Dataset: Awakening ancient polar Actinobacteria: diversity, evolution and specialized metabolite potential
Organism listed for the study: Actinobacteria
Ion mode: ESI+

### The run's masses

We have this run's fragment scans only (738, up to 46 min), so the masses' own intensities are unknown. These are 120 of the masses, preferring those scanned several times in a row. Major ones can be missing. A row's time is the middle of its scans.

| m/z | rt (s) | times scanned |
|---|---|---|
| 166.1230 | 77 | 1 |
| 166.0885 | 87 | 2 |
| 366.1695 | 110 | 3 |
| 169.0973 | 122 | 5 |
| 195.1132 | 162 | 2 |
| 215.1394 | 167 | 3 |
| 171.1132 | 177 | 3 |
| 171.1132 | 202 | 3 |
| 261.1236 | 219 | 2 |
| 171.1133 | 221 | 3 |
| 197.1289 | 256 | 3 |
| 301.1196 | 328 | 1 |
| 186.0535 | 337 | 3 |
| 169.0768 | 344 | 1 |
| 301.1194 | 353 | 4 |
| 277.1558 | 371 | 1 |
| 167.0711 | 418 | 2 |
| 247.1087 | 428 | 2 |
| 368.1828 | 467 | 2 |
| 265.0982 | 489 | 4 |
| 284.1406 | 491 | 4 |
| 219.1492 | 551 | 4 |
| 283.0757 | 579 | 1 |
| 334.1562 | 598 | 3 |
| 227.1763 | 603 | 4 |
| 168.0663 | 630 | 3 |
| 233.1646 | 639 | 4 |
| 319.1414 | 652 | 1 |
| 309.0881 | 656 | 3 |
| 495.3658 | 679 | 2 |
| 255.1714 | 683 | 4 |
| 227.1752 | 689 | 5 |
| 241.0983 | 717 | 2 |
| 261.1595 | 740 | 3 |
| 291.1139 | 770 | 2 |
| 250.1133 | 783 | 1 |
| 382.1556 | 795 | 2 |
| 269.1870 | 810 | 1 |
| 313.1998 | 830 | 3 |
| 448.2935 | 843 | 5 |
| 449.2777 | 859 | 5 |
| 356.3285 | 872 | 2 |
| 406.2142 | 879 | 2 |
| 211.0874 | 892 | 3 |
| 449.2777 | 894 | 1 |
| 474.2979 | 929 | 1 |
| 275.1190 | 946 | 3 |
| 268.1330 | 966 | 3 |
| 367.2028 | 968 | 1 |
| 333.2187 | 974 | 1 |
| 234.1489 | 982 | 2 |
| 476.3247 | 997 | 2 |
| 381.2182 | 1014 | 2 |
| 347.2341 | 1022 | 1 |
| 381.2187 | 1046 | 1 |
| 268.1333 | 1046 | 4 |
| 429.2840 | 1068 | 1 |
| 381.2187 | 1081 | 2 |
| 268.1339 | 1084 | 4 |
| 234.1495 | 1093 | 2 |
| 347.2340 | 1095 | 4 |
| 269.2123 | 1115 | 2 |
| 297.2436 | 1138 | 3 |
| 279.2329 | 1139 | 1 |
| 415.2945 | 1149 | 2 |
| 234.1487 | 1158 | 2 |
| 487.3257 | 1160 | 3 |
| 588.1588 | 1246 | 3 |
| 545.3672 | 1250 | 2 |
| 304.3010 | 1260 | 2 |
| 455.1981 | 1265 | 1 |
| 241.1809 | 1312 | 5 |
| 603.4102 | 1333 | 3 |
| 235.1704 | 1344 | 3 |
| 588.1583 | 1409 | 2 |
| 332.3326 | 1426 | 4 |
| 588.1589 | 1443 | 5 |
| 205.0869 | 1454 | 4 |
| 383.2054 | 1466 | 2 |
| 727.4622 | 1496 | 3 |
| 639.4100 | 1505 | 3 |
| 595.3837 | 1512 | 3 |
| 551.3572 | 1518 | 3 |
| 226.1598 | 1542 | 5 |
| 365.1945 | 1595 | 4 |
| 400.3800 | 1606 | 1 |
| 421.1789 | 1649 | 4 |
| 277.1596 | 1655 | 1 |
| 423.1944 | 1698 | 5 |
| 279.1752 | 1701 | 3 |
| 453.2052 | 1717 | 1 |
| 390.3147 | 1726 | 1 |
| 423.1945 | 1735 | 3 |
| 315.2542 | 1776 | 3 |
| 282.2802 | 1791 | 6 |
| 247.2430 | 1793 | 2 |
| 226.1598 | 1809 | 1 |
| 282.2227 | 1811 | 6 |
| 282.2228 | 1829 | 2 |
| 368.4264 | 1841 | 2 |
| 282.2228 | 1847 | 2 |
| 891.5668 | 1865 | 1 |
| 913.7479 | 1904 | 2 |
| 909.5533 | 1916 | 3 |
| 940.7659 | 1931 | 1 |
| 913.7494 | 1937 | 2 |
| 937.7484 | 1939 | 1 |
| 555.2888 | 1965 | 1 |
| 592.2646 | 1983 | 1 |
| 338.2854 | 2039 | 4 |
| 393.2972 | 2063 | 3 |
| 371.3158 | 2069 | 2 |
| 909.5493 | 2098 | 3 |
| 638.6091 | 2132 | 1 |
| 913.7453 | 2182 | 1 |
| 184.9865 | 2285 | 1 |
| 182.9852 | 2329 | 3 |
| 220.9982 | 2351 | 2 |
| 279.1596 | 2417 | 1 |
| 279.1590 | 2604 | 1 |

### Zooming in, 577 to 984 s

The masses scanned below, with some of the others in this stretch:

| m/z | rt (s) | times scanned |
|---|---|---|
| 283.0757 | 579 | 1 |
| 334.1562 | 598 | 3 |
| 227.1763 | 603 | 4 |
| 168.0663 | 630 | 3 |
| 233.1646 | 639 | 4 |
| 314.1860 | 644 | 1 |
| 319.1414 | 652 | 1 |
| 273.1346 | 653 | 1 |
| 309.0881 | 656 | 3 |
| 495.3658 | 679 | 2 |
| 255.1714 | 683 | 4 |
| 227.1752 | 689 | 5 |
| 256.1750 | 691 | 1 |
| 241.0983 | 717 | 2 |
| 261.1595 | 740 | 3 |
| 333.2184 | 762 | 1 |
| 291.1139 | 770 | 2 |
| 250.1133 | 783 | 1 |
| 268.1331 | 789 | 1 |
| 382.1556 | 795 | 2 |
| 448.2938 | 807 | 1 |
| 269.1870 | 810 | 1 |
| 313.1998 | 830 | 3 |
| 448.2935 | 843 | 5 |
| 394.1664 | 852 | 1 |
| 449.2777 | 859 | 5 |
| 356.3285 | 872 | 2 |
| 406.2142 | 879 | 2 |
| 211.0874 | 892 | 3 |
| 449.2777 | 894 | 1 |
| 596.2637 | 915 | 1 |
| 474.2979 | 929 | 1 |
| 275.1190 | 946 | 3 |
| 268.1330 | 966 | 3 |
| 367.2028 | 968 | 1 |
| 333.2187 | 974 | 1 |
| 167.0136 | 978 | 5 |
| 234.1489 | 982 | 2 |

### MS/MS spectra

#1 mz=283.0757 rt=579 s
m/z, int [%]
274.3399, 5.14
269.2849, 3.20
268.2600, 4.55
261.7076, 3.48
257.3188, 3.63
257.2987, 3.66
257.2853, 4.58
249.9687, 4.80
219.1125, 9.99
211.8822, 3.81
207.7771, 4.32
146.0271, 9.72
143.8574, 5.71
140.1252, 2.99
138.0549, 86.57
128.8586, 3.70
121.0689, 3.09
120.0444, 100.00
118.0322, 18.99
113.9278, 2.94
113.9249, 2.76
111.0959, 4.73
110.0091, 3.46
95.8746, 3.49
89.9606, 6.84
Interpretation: Ranked ion formulas (unconfirmed): C12H15N2O4S+ 0.67. The first would be C12H14N2O4S as [M+H]+. Under C12H15N2O4S+: peaks explained: 219.1125 C12H15N2O2+, 146.0271 C5H8NO2S+, 138.0549 C7H8NO2+, 120.0444 C7H6NO+, 118.0322 C4H8NOS+.

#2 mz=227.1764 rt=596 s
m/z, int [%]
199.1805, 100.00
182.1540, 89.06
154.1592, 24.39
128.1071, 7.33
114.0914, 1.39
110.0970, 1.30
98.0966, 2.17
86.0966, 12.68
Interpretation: Ion C12H23N2O2+, likely [M+H]+ of C12H22N2O2; structure open. Likely class: Carboxylic acids and derivatives.
Annotated peaks: 86.0966 C5H12N+; 128.1071 C7H14NO+ (C5H9NO lost); 154.1592 C10H20N+ (C2H3NO2 lost); 182.1540 C11H20NO+ (CH3NO lost); 199.1805 C11H23N2O+ (CO lost)
Structure candidates for C12H22N2O2 [M+H]+, most likely first: Cyclo(L-leucyl-leucyl), CC(C)CC1NC(=O)C(CC(C)C)NC1=O: 0.28; Cyclo-(Leu-Ile), CCC(C)C1N=C(O)C(CC(C)C)N=C1O: 0.14; cyclo(L-isoleucyl-isoleucyl), CCC(C)C1NC(=O)C(C(C)CC)NC1=O: 0.07; something else: 0.51

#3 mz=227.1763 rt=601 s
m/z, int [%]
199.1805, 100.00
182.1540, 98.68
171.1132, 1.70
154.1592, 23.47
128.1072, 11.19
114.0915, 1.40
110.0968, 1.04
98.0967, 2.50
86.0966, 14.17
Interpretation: Ion C12H23N2O2+, likely [M+H]+ of C12H22N2O2; structure open. Likely class: Carboxylic acids and derivatives.
Annotated peaks: 86.0966 C5H12N+; 128.1072 C7H14NO+ (C5H9NO lost); 154.1592 C10H20N+ (C2H3NO2 lost); 182.1540 C11H20NO+ (CH3NO lost); 199.1805 C11H23N2O+ (CO lost)
Structure candidates for C12H22N2O2 [M+H]+, most likely first: Cyclo(L-leucyl-leucyl), CC(C)CC1NC(=O)C(CC(C)C)NC1=O: 0.28; Cyclo-(Leu-Ile), CCC(C)C1N=C(O)C(CC(C)C)N=C1O: 0.14; cyclo(L-isoleucyl-isoleucyl), CCC(C)C1NC(=O)C(C(C)CC)NC1=O: 0.07; something else: 0.51

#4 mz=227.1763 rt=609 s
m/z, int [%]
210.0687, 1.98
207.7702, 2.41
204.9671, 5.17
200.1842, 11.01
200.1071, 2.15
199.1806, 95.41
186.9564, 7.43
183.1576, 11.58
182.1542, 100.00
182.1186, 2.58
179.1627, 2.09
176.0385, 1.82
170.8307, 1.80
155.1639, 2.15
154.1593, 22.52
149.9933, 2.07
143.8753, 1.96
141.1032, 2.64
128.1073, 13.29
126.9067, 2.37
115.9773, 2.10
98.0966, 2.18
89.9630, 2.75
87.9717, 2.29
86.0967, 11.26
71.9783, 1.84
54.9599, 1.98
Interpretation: Ion C12H23N2O2+, likely [M+H]+ of C12H22N2O2; structure open. Likely class: Carboxylic acids and derivatives.
Annotated peaks: 86.0967 C5H12N+; 128.1073 C7H14NO+ (C5H9NO lost); 154.1593 C10H20N+ (C2H3NO2 lost); 182.1542 C11H20NO+ (CH3NO lost); 199.1806 C11H23N2O+ (CO lost)
Structure candidates for C12H22N2O2 [M+H]+, most likely first: Cyclo(L-leucyl-leucyl), CC(C)CC1NC(=O)C(CC(C)C)NC1=O: 0.28; Cyclo-(Leu-Ile), CCC(C)C1N=C(O)C(CC(C)C)N=C1O: 0.14; cyclo(L-isoleucyl-isoleucyl), CCC(C)C1NC(=O)C(C(C)CC)NC1=O: 0.07; something else: 0.51

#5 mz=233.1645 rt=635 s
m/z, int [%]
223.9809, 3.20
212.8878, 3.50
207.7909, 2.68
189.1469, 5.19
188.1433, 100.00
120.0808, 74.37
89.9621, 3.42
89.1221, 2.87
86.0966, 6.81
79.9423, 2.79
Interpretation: Ion formula C14H21N2O+; adduct and structure open. Likely class: Carboxylic acids and derivatives.
Annotated peaks: 86.0966 C5H12N+; 120.0808 C8H10N+; 188.1433 C13H18N+ (CH3NO lost)

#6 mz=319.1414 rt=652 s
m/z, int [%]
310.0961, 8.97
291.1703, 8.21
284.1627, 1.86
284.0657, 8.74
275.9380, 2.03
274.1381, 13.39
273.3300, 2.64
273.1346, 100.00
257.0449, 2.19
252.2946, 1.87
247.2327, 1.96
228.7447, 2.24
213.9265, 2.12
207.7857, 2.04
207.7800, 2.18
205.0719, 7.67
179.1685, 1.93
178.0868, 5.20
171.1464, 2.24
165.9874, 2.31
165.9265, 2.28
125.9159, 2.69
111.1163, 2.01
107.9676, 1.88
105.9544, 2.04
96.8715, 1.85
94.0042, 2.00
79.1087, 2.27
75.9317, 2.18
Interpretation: Tentative composition C15H19N4O4+.
Annotated peaks: 178.0868 C10H12NO2+; 205.0719 C9H9N4O2+; 273.1346 C14H17N4O2+ (CH2O2 lost)

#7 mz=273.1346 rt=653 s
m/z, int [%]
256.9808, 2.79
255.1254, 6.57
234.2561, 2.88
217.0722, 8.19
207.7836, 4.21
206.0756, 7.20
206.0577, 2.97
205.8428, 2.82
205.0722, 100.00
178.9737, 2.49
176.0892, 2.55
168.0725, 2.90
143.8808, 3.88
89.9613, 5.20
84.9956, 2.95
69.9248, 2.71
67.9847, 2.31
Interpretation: Neutral losses: C5H8 to 205.0722. Ranked ion formulas (unconfirmed): C14H17N4O2+ 0.26.

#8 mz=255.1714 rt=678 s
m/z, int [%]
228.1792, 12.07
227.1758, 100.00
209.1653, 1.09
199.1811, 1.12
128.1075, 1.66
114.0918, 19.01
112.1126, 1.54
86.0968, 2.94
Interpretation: Ion C13H23N2O3+, likely [M+H]+ of C13H22N2O3; structure open. Likely class: Carboxylic acids and derivatives.
Annotated peaks: 114.0918 C6H12NO+; 227.1758 C12H23N2O2+ (CO lost)

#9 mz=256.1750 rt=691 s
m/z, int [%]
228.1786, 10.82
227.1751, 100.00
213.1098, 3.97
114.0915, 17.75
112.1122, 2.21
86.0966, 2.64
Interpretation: Ion C13H23N2O3+, likely [M+H]+ of C13H22N2O3; structure open. The selected precursor is its M+1 isotope peak.

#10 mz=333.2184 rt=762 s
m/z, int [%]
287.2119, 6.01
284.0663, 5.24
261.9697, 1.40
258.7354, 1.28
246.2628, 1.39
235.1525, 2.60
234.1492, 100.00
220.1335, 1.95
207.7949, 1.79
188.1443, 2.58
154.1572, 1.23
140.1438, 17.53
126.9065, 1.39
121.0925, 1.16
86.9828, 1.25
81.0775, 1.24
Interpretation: Ion C19H29N2O3+, likely [M+H]+ of C19H28N2O3; structure open. Likely class: Carboxylic acids and derivatives.
Annotated peaks: 140.1438 C9H18N+; 234.1492 C14H20NO2+ (C5H9NO lost); 287.2119 C18H27N2O+ (CH2O2 lost)
Structure candidates for C19H28N2O3 [M+H]+, most likely first: CC(C)CC(NC(Cc1ccccc1)C(=O)O)C(=O)N1CCCC1 (in silico): 0.13; something else: 0.87

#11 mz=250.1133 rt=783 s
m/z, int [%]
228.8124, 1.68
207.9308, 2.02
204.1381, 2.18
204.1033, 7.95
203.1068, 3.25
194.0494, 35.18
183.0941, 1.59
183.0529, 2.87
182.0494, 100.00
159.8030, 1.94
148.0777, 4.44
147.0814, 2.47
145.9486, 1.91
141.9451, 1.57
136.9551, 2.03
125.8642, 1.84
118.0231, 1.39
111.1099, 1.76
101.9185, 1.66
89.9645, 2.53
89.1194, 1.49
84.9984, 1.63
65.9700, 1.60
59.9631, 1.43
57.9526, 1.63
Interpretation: Neutral losses: C4H8 to 194.0494, C5H8 to 182.0494.

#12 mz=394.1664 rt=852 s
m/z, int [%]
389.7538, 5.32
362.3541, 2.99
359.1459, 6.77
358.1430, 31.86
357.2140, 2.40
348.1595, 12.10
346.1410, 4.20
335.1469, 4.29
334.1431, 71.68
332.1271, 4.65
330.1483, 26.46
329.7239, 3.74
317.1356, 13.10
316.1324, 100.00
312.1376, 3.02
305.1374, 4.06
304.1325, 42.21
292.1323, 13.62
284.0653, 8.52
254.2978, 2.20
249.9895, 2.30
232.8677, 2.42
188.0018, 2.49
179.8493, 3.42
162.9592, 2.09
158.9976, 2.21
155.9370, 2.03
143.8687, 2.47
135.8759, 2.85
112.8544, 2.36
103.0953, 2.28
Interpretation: Ion C23H24NO5+, likely [M+H]+ of C23H23NO5; structure open.
Annotated peaks: 292.1323 C16H20O5+•; 316.1324 C18H20O5+•; 330.1483 C22H20NO2+ (CH2O2 + H2O lost); 334.1431 C21H20NO3+ (C2H4O2 lost); 348.1595 C22H22NO3+ (CH2O2 lost)

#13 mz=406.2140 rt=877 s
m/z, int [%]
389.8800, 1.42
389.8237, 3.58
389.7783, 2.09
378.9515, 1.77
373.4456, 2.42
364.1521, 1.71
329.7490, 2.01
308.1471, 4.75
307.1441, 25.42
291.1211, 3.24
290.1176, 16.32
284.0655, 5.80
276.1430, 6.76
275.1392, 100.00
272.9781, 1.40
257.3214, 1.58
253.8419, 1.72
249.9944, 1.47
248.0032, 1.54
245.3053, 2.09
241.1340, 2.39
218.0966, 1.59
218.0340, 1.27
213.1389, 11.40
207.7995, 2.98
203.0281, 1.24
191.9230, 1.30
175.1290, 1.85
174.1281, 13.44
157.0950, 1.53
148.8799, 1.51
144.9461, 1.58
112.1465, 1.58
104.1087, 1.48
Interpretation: Ion C24H28N3O3+, likely [M+H]+ of C24H27N3O3; structure open.
Annotated peaks: 174.1281 C12H16N+; 213.1389 C14H17N2+; 275.1392 C15H19N2O3+; 290.1176 C19H16NO2+; 307.1441 C19H19N2O2+ (C5H9NO lost)
Structure candidates for C24H27N3O3 [M+H]+, most likely first: CC(C)C(NC(=O)C1Cc2c([nH]c3ccccc23)C(Cc2ccccc2)N1)C(=O)O (in silico): 0.16; CC(C)C1NC(C(=O)NC(Cc2ccccc2)C(=O)O)Cc2c1[nH]c1ccccc21 (in silico): 0.03; something else: 0.81

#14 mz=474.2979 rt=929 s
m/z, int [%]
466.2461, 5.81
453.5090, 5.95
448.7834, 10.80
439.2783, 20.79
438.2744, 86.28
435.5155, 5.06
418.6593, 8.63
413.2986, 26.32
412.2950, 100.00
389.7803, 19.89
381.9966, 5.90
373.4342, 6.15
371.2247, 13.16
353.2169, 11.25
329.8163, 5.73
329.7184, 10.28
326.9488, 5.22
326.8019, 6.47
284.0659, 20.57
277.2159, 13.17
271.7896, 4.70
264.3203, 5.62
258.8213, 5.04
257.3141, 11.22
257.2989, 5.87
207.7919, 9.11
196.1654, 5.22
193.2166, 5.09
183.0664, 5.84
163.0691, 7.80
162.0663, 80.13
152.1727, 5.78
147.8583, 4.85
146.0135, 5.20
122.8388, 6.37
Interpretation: Ion C26H40N3O5+, likely [M+H]+ of C26H39N3O5; structure open.
Annotated peaks: 162.0663 C8H8N3O+; 183.0664 C9H11O4+; 277.2159 C18H29O2+; 412.2950 C25H38N3O2+ (CH2O3 lost); 438.2744 C26H36N3O3+ (2 H2O lost)

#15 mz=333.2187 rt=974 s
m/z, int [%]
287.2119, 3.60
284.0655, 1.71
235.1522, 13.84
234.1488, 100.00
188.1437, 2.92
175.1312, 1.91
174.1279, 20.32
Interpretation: Ion C19H29N2O3+, likely [M+H]+ of C19H28N2O3; structure open. Likely class: Carboxylic acids and derivatives.
Annotated peaks: 174.1279 C12H16N+; 234.1488 C14H20NO2+ (C5H9NO lost)
Structure candidates for C19H28N2O3 [M+H]+, most likely first: CC(C)CC(NC(Cc1ccccc1)C(=O)N1CCCC1)C(=O)O (in silico): 0.13; something else: 0.87

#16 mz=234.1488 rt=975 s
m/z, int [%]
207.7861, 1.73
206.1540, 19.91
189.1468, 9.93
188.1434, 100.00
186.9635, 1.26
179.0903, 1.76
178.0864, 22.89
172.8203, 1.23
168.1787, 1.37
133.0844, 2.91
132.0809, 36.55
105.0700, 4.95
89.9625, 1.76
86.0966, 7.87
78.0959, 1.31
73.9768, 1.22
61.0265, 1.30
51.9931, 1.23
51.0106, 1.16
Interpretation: Ion formula C14H20NO2+; adduct and structure open. May be an in-source fragment.
Annotated peaks: 86.0966 C5H12N+; 105.0700 C8H9+; 132.0809 C9H10N+; 178.0864 C10H12NO2+ (C4H8 lost); 188.1434 C13H18N+ (CH2O2 lost); 206.1540 C13H20NO+ (CO lost)

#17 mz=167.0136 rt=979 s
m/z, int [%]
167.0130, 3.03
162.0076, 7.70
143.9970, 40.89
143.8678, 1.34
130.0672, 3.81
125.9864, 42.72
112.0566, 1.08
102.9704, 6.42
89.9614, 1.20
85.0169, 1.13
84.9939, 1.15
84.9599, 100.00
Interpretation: Reads as inorganic or metal-containing ion.

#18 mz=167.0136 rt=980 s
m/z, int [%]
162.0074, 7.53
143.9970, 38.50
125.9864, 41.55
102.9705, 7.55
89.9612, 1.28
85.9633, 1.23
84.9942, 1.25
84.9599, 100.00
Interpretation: Reads as inorganic or metal-containing ion.

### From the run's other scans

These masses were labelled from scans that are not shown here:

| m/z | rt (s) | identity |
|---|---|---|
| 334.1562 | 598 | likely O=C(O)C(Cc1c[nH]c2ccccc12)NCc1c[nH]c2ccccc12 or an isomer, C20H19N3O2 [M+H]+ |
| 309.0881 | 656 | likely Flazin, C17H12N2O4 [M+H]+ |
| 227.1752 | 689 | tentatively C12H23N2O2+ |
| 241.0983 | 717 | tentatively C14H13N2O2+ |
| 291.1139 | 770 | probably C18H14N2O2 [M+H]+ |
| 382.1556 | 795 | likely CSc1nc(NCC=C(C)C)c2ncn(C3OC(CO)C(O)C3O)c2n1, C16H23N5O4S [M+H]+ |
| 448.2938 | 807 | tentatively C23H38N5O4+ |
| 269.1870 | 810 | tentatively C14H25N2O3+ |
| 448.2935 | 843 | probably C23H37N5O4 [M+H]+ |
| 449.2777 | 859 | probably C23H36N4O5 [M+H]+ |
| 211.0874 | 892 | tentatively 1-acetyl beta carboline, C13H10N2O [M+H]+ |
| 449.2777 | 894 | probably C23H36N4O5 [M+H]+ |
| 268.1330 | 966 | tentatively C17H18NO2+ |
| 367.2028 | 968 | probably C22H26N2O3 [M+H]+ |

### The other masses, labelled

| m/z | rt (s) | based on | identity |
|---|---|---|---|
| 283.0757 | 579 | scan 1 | unlabelled |
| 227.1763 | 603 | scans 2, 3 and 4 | probably C12H22N2O2 [M+H]+ |
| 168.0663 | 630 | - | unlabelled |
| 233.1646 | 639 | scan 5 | C14H21N2O+ |
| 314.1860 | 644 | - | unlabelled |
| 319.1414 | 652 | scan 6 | tentatively C15H19N4O4+ |
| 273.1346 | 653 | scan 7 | unlabelled |
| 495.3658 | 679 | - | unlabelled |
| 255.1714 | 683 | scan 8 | probably C13H22N2O3 [M+H]+ |
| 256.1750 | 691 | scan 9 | perhaps an isotope peak of C13H23N2O3+ |
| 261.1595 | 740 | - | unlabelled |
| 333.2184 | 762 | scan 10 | probably C19H28N2O3 [M+H]+ |
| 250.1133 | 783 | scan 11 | unlabelled |
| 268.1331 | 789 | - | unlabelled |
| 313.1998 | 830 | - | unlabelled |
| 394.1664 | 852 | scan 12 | probably C23H23NO5 [M+H]+ |
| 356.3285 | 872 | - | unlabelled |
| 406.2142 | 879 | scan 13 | probably C24H27N3O3 [M+H]+ |
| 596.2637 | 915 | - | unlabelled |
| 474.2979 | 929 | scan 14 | probably C26H39N3O5 [M+H]+ |
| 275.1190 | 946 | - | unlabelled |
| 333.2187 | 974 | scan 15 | probably C19H28N2O3 [M+H]+ |
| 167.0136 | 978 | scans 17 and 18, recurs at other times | probably an inorganic or metal-containing ion (perhaps background, or a peak's tail) |
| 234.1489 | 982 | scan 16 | C14H20NO2+ |